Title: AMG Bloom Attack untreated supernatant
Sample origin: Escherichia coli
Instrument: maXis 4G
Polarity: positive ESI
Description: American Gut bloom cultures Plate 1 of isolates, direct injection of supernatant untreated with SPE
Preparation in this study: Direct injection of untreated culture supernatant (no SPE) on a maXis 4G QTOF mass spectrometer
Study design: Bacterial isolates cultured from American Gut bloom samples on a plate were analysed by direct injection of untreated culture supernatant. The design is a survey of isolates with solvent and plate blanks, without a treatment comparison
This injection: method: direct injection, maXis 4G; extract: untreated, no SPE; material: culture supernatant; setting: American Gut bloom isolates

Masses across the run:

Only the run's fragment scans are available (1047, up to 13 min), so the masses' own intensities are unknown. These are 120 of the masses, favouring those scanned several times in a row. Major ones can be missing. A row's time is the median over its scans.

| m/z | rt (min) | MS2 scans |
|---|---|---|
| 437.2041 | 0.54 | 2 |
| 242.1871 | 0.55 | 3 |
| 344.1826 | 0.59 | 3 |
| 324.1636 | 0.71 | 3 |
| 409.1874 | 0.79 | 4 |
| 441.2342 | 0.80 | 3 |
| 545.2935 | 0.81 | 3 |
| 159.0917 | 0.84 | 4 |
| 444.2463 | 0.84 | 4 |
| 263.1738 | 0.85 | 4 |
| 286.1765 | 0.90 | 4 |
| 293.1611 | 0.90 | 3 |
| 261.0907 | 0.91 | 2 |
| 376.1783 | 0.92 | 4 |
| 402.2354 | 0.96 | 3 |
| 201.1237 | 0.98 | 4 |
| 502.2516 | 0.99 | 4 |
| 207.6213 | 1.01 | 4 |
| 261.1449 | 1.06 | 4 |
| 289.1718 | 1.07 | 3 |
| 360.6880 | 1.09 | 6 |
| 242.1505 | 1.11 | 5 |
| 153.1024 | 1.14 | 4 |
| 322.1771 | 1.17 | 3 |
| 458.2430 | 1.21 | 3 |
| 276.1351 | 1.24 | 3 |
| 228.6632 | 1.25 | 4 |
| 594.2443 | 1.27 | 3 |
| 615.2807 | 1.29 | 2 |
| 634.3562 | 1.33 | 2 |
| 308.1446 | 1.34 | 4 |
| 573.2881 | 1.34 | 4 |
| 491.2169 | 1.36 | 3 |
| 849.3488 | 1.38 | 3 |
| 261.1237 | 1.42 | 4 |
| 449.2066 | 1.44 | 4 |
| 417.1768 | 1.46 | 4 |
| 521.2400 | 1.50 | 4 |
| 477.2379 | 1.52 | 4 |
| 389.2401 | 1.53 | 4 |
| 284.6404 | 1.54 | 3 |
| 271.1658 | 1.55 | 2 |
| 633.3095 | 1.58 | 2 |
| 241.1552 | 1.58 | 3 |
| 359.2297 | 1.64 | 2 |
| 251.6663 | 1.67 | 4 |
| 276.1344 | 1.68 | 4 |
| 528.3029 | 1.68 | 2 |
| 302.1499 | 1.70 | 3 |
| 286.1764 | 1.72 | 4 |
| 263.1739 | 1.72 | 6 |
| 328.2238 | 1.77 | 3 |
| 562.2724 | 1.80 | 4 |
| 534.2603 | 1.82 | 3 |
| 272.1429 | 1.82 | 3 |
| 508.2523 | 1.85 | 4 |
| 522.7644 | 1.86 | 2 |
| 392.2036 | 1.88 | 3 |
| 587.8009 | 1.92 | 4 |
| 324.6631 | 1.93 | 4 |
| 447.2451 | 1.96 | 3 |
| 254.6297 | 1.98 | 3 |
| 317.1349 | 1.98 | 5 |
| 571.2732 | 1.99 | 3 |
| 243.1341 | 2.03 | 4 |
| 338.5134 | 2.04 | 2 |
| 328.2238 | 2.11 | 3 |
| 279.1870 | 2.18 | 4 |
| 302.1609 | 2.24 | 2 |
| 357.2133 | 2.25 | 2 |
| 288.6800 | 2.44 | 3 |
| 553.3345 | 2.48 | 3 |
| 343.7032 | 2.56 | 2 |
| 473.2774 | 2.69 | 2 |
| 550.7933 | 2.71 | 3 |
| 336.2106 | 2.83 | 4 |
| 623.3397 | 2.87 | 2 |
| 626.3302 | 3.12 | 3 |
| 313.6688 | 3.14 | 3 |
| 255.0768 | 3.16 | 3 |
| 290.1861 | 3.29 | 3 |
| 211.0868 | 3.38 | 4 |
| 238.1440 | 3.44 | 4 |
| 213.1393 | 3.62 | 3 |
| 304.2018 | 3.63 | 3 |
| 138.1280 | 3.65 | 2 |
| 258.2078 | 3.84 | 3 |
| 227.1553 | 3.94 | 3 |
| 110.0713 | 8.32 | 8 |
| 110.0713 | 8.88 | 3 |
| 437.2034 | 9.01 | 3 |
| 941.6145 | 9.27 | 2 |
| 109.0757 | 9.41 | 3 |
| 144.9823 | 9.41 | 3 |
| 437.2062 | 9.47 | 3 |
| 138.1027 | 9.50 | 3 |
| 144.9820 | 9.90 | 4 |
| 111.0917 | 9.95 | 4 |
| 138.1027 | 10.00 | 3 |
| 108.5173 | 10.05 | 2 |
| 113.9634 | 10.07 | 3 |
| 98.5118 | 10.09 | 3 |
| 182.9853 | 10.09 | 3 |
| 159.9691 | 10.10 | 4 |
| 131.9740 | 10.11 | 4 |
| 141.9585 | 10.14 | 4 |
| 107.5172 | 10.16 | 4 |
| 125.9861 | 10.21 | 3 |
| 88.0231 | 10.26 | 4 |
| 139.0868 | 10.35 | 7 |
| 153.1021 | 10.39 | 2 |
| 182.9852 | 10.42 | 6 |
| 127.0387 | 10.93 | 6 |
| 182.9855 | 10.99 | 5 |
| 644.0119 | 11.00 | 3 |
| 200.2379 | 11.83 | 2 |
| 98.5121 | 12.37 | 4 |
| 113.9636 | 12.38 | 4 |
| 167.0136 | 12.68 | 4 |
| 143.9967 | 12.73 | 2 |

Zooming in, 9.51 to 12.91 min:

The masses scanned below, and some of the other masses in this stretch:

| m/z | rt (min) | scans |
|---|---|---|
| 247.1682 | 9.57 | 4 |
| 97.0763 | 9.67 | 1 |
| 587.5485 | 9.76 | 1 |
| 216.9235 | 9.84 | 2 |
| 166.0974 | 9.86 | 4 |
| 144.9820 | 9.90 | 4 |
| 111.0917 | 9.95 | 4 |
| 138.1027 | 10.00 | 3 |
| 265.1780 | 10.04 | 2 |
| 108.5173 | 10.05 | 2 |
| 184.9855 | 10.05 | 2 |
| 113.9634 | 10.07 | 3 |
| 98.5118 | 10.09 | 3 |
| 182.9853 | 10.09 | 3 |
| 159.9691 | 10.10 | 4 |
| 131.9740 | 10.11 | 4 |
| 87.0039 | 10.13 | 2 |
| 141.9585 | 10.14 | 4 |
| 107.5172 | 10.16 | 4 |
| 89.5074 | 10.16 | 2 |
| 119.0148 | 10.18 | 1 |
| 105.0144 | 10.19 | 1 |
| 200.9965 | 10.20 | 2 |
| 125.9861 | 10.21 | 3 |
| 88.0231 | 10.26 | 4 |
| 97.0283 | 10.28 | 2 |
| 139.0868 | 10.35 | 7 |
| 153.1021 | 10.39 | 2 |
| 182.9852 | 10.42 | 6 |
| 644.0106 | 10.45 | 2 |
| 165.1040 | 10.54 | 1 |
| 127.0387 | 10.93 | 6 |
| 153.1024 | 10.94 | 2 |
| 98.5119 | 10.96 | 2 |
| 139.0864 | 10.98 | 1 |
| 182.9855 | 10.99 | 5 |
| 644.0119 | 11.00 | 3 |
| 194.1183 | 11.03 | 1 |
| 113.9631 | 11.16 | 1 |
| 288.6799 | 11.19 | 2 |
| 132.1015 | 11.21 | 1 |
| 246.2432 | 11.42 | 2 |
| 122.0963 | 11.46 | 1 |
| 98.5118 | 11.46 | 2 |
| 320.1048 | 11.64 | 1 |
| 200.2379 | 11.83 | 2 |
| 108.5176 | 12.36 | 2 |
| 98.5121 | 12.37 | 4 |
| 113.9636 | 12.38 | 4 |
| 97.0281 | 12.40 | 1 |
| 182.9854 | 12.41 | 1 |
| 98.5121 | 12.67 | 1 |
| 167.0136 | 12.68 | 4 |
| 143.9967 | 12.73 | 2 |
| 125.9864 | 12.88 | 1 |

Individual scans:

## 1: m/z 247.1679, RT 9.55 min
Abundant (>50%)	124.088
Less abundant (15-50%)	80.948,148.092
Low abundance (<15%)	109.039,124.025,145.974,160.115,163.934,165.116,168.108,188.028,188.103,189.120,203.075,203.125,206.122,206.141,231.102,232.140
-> Tentative composition C12H19N6+. This scan alone may not settle the call. Confidence 0.90.
Peak assignments:
- 124.088 C6H10N3+
- 206.141 C10H16N5+ (C2H3N lost)

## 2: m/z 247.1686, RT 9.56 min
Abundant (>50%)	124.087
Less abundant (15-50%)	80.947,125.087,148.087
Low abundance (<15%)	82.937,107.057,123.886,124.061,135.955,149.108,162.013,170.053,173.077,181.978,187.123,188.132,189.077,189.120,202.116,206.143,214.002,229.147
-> Tentative composition C12H19N6+. This scan alone may not settle the call. Confidence 0.85.
Peak assignments:
- 124.087 C6H10N3+
- 148.087 C8H10N3+ (C4H9N3 lost)

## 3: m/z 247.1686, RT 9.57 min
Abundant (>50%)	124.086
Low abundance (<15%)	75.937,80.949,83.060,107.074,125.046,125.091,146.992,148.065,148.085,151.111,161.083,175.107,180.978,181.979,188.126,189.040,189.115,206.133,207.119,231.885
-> Tentative composition C12H19N6+. This scan alone may not settle the call. Confidence 0.87.
Peak assignments:
- 83.060 C4H7N2+
- 124.086 C6H10N3+

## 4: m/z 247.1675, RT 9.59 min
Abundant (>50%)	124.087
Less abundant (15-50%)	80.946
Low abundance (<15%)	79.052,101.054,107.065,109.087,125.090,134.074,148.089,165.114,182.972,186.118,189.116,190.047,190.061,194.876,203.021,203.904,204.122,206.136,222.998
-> Tentative composition C12H19N6+. This scan alone may not settle the call. Confidence 0.86.
Peak assignments:
- 124.087 C6H10N3+

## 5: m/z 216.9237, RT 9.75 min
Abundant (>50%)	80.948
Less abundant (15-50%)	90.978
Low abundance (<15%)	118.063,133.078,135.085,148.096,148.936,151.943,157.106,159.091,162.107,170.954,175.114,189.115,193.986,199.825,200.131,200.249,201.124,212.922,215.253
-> Reads as salt cluster ion (C2O2ClF3Na3+). Confidence 0.97.

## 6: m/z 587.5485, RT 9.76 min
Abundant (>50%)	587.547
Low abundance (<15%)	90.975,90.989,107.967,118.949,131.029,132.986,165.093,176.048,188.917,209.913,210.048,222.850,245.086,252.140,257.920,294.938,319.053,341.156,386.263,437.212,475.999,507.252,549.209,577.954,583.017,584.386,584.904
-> Ion formula C36H72N2NaO2+; adduct and structure open. This ion alone may not settle the call.

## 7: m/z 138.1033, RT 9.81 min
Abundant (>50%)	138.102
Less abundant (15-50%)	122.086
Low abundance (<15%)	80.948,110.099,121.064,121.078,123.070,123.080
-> Ion C7H12N3+, likely [M+H]+ of C7H11N3; structure open.

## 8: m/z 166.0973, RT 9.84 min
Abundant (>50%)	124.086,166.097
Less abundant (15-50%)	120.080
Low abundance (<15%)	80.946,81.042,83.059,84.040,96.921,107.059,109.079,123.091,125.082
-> Ion C8H12N3O+, likely [M+H]+ of C8H11N3O; structure open. This scan alone may not settle the call. Confidence 0.82.
Peak assignments:
- 124.086 C6H10N3+ (C2H2O lost)
- 166.097 C8H12N3O+ precursor

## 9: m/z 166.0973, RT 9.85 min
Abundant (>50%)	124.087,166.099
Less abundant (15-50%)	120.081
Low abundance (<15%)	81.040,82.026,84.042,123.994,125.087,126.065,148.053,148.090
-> Tentative formulas, best first: C8H12N3O+, score 0.64. Top candidate: [M+H]+ of C8H11N3O. If C8H12N3O+: peaks explained: 126.065 C5H8N3O+, 124.087 C6H10N3+.

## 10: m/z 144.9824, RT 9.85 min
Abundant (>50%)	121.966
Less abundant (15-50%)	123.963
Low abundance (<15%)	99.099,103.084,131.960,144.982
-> Reads as inorganic or metal-containing ion. Confidence 0.80.

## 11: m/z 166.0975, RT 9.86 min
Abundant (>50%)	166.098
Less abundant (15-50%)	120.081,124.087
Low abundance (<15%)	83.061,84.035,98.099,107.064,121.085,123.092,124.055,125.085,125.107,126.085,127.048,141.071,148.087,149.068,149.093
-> Ion C8H12N3O+, likely [M+H]+ of C8H11N3O; structure open. Confidence 0.86.
Peak assignments:
- 83.061 C4H7N2+ (C4H5NO lost)
- 123.092 C7H11N2+ (HNCO lost)
- 124.087 C6H10N3+ (C2H2O lost)
- 148.087 C8H10N3+ (H2O lost)
- 166.098 C8H12N3O+ precursor
Possible structures for C8H11N3O [M+H]+ (probability):
- N-(2,4-diaminophenyl)acetamide, CC(=O)Nc1ccc(N)cc1N 5%
- CC(=O)Nc1nc(N)ccc1C (in silico) 3%
- CC(=O)Nc1ccc(C)c(N)n1 (in silico) 3%
- CC(=O)Nc1cc(C)cc(N)n1 (in silico) 3%
- none of these 86%

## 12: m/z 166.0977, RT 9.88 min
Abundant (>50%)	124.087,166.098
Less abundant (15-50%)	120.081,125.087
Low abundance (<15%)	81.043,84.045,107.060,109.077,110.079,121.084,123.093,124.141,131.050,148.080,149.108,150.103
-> Ion C8H12N3O+, likely [M+H]+ of C8H11N3O; structure open. This scan alone may not settle the call. Confidence 0.83.
Peak assignments:
- 84.045 C4H6NO+ (C4H6N2 lost)
- 124.087 C6H10N3+ (C2H2O lost)
- 166.098 C8H12N3O+ precursor

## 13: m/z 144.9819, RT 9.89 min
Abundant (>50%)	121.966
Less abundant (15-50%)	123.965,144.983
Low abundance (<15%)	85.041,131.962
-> Reads as inorganic or metal-containing ion. Confidence 0.80.

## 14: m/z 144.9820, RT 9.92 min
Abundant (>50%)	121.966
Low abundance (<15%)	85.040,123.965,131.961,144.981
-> Reads as inorganic or metal-containing ion. Confidence 0.80.

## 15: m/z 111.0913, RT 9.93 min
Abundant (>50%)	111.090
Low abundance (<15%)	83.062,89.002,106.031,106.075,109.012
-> Ion formula C6H11N2+; adduct and structure open. This scan alone may not settle the call.

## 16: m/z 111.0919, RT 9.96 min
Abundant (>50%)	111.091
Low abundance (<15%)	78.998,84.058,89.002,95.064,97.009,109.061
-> Tentative composition C6H11N2+.

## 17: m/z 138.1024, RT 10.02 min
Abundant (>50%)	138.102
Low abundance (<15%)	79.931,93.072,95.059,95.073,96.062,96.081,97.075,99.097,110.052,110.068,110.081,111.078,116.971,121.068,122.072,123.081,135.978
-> Tentative composition C7H12N3+.

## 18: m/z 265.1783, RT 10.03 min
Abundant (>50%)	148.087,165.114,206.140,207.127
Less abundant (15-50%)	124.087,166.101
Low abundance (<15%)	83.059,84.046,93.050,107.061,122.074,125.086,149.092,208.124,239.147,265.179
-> Tentative composition C12H21N6O+. This ion alone may not settle the call. Confidence 0.77.
Peak assignments:
- 124.087 C6H10N3+
- 148.087 C8H10N3+
- 165.114 C8H13N4+
- 206.140 C10H16N5+ (C2H5NO lost)
- 265.179 C12H21N6O+ precursor

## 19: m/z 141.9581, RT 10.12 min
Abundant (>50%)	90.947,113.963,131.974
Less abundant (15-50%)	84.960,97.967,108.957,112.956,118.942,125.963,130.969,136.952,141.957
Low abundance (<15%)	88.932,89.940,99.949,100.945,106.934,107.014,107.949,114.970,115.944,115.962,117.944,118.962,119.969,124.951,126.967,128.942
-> Reads as inorganic or metal-containing ion. Confidence 0.80.

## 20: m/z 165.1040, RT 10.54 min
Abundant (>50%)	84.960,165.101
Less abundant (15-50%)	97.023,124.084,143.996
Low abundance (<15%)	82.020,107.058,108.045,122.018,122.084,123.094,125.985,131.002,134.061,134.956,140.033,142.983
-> Neutral losses: C2H2O to 123.094. Low-mass fragments fit 108.045 C6H6NO+.

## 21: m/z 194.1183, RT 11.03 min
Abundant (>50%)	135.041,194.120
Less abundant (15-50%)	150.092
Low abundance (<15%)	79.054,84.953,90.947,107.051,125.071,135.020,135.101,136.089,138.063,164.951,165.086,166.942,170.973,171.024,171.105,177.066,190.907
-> Low-mass fragments fit 150.092 C9H12NO+, 79.054 C6H7+.

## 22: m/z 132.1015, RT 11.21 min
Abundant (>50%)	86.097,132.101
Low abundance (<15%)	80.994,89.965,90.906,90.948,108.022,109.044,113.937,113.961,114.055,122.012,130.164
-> Tentatively Leucine, CC(C)CC(N)C(=O)O or a related isomer (C6H13NO2, [M+H]+). This scan alone may not settle the call. Confidence 0.52.
Peak assignments:
- 86.097 C5H12N+ (CH2O2 lost)
- 132.101 C6H14NO2+ precursor

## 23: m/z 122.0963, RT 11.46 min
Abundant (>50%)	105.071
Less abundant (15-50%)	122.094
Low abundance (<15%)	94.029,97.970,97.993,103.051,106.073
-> Ion formula C8H12N+; adduct and structure open. This scan alone may not settle the call. Confidence 0.96.
Peak assignments:
- 105.071 C8H9+ (NH3 lost)

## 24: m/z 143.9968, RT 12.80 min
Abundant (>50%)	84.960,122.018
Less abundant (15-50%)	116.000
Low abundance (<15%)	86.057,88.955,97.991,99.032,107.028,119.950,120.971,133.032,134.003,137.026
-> Reads as inorganic or metal-containing ion. This scan alone may not settle the call. Confidence 0.58.

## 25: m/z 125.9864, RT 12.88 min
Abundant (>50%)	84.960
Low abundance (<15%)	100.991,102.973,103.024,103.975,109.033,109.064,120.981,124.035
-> Reads as calcium adduct ion (CaC3H4NO2+). Confidence 0.65.

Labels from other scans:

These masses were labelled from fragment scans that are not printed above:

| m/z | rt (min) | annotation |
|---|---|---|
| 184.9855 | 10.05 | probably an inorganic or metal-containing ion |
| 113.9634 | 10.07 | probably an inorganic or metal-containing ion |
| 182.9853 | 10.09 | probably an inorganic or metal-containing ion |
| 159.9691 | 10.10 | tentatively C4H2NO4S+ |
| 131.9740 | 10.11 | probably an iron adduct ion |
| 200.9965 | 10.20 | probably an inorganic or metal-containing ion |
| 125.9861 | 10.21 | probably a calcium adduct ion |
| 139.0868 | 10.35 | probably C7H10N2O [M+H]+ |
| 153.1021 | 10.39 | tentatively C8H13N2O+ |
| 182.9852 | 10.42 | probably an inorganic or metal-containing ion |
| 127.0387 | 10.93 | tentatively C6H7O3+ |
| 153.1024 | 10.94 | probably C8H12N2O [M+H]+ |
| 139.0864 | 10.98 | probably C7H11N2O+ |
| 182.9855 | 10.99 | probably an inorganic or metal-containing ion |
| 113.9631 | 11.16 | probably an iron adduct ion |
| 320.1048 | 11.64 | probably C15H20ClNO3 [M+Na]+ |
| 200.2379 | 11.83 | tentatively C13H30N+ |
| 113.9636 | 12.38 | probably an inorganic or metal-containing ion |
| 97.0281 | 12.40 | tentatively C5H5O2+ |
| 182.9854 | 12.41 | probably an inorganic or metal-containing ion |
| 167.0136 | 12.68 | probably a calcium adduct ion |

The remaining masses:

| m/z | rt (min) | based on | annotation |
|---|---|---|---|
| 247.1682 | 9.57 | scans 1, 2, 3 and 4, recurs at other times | tentatively C12H19N6+ (perhaps background, or a peak's tail) |
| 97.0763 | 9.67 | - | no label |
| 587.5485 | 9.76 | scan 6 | probably C36H72N2NaO2+ |
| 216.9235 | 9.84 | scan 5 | probably a salt cluster ion |
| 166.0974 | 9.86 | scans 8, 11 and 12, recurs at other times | probably C8H11N3O [M+H]+ (perhaps background, or a peak's tail) |
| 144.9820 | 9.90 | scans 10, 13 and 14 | probably an inorganic or metal-containing ion |
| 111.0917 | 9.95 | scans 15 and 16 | probably C6H11N2+ |
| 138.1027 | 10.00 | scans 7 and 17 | probably C7H11N3 [M+H]+ |
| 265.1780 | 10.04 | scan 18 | tentatively C12H21N6O+ |
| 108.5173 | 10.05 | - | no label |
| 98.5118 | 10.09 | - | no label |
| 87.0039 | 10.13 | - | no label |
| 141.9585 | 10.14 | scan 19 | probably an inorganic or metal-containing ion |
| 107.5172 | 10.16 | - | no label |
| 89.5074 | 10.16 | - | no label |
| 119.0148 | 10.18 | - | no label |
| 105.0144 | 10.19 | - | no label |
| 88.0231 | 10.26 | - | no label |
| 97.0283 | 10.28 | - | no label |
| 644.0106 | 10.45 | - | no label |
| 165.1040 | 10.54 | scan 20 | no label |
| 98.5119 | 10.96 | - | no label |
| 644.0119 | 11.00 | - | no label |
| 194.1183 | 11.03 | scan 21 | no label |
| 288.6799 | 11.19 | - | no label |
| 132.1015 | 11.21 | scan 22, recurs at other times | tentatively Leucine or an isomer, C6H13NO2 [M+H]+ (perhaps background, or a peak's tail) |
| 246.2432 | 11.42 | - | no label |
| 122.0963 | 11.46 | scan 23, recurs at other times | probably C8H12N+ (perhaps background, or a peak's tail) |
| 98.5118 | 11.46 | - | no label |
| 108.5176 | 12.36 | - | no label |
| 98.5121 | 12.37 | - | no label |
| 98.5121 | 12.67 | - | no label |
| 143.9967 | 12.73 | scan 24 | probably an inorganic or metal-containing ion |
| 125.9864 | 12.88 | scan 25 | probably a calcium adduct ion |